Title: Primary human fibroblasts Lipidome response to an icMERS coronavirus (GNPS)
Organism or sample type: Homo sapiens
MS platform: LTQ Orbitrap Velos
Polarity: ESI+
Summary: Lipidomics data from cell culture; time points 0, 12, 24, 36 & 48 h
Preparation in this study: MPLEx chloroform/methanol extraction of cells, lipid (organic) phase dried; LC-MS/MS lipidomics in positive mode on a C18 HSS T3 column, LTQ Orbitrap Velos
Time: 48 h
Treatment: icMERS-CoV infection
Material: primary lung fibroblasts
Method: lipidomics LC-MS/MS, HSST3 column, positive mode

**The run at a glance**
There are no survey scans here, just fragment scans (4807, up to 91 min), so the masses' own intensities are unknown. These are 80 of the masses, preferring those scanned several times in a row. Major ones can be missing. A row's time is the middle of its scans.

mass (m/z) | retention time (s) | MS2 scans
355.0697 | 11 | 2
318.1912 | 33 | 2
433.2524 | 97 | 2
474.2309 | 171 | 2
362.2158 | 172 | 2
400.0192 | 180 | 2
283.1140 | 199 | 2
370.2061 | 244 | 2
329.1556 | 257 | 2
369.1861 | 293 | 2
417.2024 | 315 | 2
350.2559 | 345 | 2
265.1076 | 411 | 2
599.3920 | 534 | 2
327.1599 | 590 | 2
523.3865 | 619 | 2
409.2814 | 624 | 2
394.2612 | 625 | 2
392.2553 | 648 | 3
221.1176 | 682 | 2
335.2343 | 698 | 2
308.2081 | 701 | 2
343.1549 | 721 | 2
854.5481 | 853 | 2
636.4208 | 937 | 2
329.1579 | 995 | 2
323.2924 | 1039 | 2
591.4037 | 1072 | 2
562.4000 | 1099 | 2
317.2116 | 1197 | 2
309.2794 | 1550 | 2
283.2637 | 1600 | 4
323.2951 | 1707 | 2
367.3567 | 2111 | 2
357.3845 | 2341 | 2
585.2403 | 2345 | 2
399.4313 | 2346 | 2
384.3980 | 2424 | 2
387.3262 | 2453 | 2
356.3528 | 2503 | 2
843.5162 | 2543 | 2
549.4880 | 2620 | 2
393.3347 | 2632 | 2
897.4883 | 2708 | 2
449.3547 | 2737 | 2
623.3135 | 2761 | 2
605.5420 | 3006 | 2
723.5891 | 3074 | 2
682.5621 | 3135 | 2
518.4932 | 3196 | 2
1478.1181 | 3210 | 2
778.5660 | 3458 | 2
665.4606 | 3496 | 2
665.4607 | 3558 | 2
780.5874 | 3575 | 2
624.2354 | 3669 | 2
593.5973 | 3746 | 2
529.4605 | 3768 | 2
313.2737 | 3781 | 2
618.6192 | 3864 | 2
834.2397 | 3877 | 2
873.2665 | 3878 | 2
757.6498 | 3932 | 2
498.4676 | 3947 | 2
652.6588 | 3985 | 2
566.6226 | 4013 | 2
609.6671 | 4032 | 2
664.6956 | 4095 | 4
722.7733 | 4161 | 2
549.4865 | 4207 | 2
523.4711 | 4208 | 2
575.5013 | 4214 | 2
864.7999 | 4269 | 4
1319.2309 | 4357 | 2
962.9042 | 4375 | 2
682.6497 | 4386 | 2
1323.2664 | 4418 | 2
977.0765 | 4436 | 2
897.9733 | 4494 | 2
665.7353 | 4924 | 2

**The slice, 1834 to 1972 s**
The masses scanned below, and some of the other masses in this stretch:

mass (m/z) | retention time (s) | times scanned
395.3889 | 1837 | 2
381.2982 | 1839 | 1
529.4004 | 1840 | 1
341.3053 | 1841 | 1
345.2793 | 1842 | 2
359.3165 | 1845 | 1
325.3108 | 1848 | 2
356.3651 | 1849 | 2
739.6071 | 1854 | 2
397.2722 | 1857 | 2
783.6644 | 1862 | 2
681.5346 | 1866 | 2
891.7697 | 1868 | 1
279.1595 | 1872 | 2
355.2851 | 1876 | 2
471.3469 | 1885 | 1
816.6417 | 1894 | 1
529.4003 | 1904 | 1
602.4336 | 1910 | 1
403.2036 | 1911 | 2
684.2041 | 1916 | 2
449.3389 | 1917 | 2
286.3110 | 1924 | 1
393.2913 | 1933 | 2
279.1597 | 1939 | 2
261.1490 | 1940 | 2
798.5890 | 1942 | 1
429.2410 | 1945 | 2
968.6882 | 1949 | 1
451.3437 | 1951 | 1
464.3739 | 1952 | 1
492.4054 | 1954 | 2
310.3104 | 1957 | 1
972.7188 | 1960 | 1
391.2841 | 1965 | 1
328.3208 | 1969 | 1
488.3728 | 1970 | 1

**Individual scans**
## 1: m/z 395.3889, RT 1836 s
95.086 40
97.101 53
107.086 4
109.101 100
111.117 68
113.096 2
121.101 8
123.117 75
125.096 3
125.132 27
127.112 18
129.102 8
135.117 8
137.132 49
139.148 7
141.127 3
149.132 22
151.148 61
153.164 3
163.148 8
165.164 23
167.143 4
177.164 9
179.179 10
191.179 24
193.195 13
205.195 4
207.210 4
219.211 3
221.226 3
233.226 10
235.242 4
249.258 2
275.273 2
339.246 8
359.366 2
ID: Ion C26H51O2+, likely [M+H]+ of C26H50O2; structure open.
Peak formulas, by exact mass:
- 95.086 C7H11+
- 97.101 C7H13+
- 109.101 C8H13+
- 111.117 C8H15+
- 121.101 C9H13+
- 123.117 C9H15+
- 125.132 C9H17+
- 127.112 C8H15O+
- 135.117 C10H15+
- 137.132 C10H17+
- 139.148 C10H19+
- 149.132 C11H17+
- 151.148 C11H19+
- 163.148 C12H19+
- 165.164 C12H21+
- 167.143 C11H19O+
- 177.164 C13H21+
- 179.179 C13H23+
- 191.179 C14H23+
- 193.195 C14H25+
- 235.242 C17H31+

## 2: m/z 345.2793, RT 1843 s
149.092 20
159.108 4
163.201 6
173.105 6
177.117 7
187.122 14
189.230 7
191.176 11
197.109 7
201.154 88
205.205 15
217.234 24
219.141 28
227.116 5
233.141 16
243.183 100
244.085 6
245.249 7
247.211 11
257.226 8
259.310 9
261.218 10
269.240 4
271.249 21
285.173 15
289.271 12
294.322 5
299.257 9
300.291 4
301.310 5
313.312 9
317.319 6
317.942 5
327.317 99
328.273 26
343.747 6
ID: Ion formula C23H37O2+; adduct and structure open. A better scan would help confirm this. Much of the strong signal is not assigned to this ion.

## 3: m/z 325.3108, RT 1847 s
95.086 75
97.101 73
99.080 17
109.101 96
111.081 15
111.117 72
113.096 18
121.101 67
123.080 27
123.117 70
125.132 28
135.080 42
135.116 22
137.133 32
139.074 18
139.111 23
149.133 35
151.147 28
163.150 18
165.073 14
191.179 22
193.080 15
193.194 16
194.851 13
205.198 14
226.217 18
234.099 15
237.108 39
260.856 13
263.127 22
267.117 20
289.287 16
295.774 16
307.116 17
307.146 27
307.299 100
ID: Ion C21H41O2+, likely [M+H]+ of C21H40O2; structure open.
Peak formulas, by exact mass:
- 95.086 C7H11+
- 97.101 C7H13+
- 99.080 C6H11O+
- 109.101 C8H13+
- 111.081 C7H11O+
- 111.117 C8H15+
- 113.096 C7H13O+
- 121.101 C9H13+
- 123.080 C8H11O+
- 123.117 C9H15+
- 125.132 C9H17+
- 135.116 C10H15+
- 137.133 C10H17+
- 139.111 C9H15O+
- 149.133 C11H17+
- 151.147 C11H19+
- 163.150 C12H19+
- 193.194 C14H25+
- 289.287 C21H37+ (2 H2O lost)
- 307.299 C21H39O+ (H2O lost)

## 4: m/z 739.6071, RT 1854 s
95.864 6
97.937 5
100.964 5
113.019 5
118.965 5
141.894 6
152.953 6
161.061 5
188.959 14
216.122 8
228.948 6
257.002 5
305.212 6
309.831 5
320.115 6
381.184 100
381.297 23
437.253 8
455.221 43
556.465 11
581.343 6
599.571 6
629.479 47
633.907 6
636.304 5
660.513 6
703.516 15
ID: Ion formula probably C42H84NaO8+. Another ion of the same compound would help confirm this.

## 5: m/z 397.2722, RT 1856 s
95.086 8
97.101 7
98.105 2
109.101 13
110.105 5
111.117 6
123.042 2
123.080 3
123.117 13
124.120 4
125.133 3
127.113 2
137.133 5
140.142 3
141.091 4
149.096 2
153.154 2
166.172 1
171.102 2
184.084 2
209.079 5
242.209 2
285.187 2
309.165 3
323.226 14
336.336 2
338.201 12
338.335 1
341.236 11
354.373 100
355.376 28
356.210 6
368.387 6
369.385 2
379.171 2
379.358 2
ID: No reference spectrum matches. Formula: undetermined. Low-mass fragments fit 137.133 C10H17+, 123.117 C9H15+, 111.117 C8H15+, 109.101 C8H13+, 97.101 C7H13+, 95.086 C7H11+.

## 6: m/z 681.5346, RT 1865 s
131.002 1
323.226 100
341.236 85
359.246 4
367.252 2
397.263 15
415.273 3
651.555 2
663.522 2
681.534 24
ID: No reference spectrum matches. Tentative formulas, best first: C37H79O6P2+, score 0.55; C39H74N2O5P+, score 0.19. The first would be C37H78O6P2 as [M+H]+. Assuming C37H79O6P2+: fragments: 397.263 C19H43O4P2+, 341.236 C16H39O3P2+.

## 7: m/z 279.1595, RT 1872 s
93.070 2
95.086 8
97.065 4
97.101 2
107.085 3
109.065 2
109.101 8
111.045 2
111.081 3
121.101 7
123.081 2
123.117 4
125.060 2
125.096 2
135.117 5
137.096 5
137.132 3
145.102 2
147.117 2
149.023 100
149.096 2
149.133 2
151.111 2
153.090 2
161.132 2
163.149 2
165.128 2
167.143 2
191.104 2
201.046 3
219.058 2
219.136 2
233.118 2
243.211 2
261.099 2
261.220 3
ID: Ion C16H23O4+, likely [M+H]+ of C16H22O4; structure open.
Peak formulas, by exact mass:
- 95.086 C7H11+
- 109.101 C8H13+
- 121.101 C9H13+
- 123.117 C9H15+
- 135.117 C10H15+
- 137.096 C9H13O+
- 149.023 C8H5O3+

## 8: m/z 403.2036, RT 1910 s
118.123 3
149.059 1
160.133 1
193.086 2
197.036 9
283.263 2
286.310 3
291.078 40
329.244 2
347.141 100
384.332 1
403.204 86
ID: Ion formula probably C23H32O4P+.
Peak formulas, by exact mass:
- 197.036 C9H10O3P+
- 291.078 C15H16O4P+
- 347.141 C19H24O4P+ (C4H8 lost)
- 403.204 C23H32O4P+ (precursor)
Structure candidates for C23H31O4P [M+H]+, most likely first:
- 0.16 Cc1cc2c(c(C(C)(C)C)c1)OP(=O)(O)Oc1c(cc(C)cc1C(C)(C)C)C2
- 0.84 none of these

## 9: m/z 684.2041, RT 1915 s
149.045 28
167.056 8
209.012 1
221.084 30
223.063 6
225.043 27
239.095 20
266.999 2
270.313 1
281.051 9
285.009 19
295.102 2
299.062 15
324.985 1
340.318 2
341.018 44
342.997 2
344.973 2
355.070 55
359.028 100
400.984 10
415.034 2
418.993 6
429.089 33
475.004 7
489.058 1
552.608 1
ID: Reads as siloxane background ion.

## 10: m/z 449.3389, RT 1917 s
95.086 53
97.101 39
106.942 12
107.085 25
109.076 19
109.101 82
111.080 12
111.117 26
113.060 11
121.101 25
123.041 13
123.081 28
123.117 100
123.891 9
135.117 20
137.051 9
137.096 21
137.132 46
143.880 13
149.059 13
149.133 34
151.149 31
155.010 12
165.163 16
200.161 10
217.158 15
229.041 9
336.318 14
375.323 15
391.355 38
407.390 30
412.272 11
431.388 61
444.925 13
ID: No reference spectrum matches. Formula: undetermined. Low-mass fragments fit 151.149 C11H19+, 149.133 C11H17+, 137.132 C10H17+, 135.117 C10H15+, 123.117 C9H15+, 121.101 C9H13+, 111.117 C8H15+, 109.101 C8H13+, 109.076 C6H9N2+, 107.085 C8H11+, 97.101 C7H13+, 95.086 C7H11+.

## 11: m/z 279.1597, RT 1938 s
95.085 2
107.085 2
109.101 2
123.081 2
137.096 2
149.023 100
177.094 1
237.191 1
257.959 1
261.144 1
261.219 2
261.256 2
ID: Tentatively Dibutyl phthalate, CCCCOC(=O)c1ccccc1C(=O)OCCCC or a related isomer (C16H22O4, [M+H]+).
Peak formulas, by exact mass:
- 149.023 C8H5O3+

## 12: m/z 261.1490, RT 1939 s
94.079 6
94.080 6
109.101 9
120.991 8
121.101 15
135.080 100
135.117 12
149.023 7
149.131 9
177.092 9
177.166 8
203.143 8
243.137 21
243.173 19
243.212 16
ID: Ion formula C16H21O3+; adduct and structure open.
Peak formulas, by exact mass:
- 109.101 C8H13+
- 121.101 C9H13+
- 135.080 C9H11O+
- 135.117 C10H15+
- 149.023 C8H5O3+
- 177.092 C11H13O2+ (C5H8O lost)
- 203.143 C14H19O+ (C2H2O2 lost)
- 243.137 C16H19O2+ (H2O lost)

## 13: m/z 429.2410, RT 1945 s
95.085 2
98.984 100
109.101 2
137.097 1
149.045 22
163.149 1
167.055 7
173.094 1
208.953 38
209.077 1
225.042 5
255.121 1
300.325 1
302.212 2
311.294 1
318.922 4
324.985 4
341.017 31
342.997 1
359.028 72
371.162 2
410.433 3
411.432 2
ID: Reads as siloxane background ion.

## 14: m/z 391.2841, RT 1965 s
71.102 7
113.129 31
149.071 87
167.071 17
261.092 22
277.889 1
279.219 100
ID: Ion formula C24H39O4+; adduct and structure open. A better scan would help confirm this. Much of the strong signal is not assigned to this ion.

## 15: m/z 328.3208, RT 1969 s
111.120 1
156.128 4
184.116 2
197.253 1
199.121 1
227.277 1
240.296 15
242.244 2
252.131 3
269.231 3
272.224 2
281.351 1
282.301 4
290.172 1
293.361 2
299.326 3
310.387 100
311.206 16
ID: Ion formula probably C20H42NO2+. Much of the strong signal is not assigned to this ion.

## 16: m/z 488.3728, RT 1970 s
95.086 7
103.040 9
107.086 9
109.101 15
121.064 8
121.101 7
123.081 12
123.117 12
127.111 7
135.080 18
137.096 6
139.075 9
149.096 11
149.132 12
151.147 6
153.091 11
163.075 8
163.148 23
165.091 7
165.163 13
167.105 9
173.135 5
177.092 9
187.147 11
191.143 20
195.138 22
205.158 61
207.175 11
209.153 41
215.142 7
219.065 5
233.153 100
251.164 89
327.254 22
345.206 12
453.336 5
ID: Ion C30H50NO4+, likely [M+NH4]+ of C30H46O4; structure open.
Peak formulas, by exact mass:
- 95.086 C7H11+
- 103.040 C4H7O3+
- 107.086 C8H11+
- 109.101 C8H13+
- 121.064 C8H9O+
- 121.101 C9H13+
- 123.081 C8H11O+
- 123.117 C9H15+
- 127.111 C8H15O+
- 135.080 C9H11O+
- 137.096 C9H13O+
- 139.075 C8H11O2+
- 149.096 C10H13O+
- 149.132 C11H17+
- 153.091 C9H13O2+
- 163.075 C10H11O2+
- 163.148 C12H19+
- 165.091 C10H13O2+
- 165.163 C12H21+
- 177.092 C11H13O2+
- 187.147 C14H19+
- 191.143 C13H19O+
- 195.138 C12H19O2+
- 205.158 C14H21O+
- 207.175 C14H23O+
- 209.153 C13H21O2+
- 215.142 C15H19O+
- 219.065 C12H11O4+
- 233.153 C15H21O2+
- 251.164 C15H23O3+
- 327.254 C19H35O4+
- 345.206 C21H29O4+
- 453.336 C30H45O3+ (H2O + NH3 lost)

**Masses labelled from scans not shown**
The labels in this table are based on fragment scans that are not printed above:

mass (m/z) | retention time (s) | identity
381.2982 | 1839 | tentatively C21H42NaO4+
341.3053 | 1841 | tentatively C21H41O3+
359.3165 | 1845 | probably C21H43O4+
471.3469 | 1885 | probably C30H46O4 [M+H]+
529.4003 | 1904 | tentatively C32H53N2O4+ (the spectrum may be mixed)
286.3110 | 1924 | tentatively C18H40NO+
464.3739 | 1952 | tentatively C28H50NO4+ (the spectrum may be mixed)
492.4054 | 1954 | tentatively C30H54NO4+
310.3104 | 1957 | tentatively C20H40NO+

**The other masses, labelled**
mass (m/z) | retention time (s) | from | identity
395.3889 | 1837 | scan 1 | probably C26H50O2 [M+H]+
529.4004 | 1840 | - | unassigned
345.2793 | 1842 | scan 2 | probably C23H37O2+ (the spectrum may be mixed)
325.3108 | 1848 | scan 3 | probably C21H40O2 [M+H]+
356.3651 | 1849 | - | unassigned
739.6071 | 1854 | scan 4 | tentatively C42H84NaO8+
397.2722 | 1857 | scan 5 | unassigned
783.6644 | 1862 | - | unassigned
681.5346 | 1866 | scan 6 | unassigned
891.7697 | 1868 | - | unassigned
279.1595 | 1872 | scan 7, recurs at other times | probably C16H22O4 [M+H]+ (perhaps background, or a peak's tail)
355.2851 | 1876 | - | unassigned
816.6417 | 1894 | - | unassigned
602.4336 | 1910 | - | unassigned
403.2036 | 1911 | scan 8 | tentatively C23H32O4P+
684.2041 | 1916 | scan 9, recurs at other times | probably a siloxane background ion (perhaps background, or a peak's tail)
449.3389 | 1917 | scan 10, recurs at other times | unassigned (perhaps background, or a peak's tail)
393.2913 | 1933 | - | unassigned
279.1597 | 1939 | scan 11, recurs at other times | tentatively Dibutyl phthalate or an isomer, C16H22O4 [M+H]+, usually a lab contaminant (perhaps background, or a peak's tail)
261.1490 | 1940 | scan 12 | C16H21O3+
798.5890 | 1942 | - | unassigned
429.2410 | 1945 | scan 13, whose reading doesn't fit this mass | unassigned
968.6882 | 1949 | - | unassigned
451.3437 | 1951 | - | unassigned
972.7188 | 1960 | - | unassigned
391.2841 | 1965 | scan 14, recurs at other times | probably C24H39O4+ (the spectrum may be mixed) (perhaps background, or a peak's tail)
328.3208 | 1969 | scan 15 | tentatively C20H42NO2+ (the spectrum may be mixed)
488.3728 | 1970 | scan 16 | probably C30H46O4 [M+NH4]+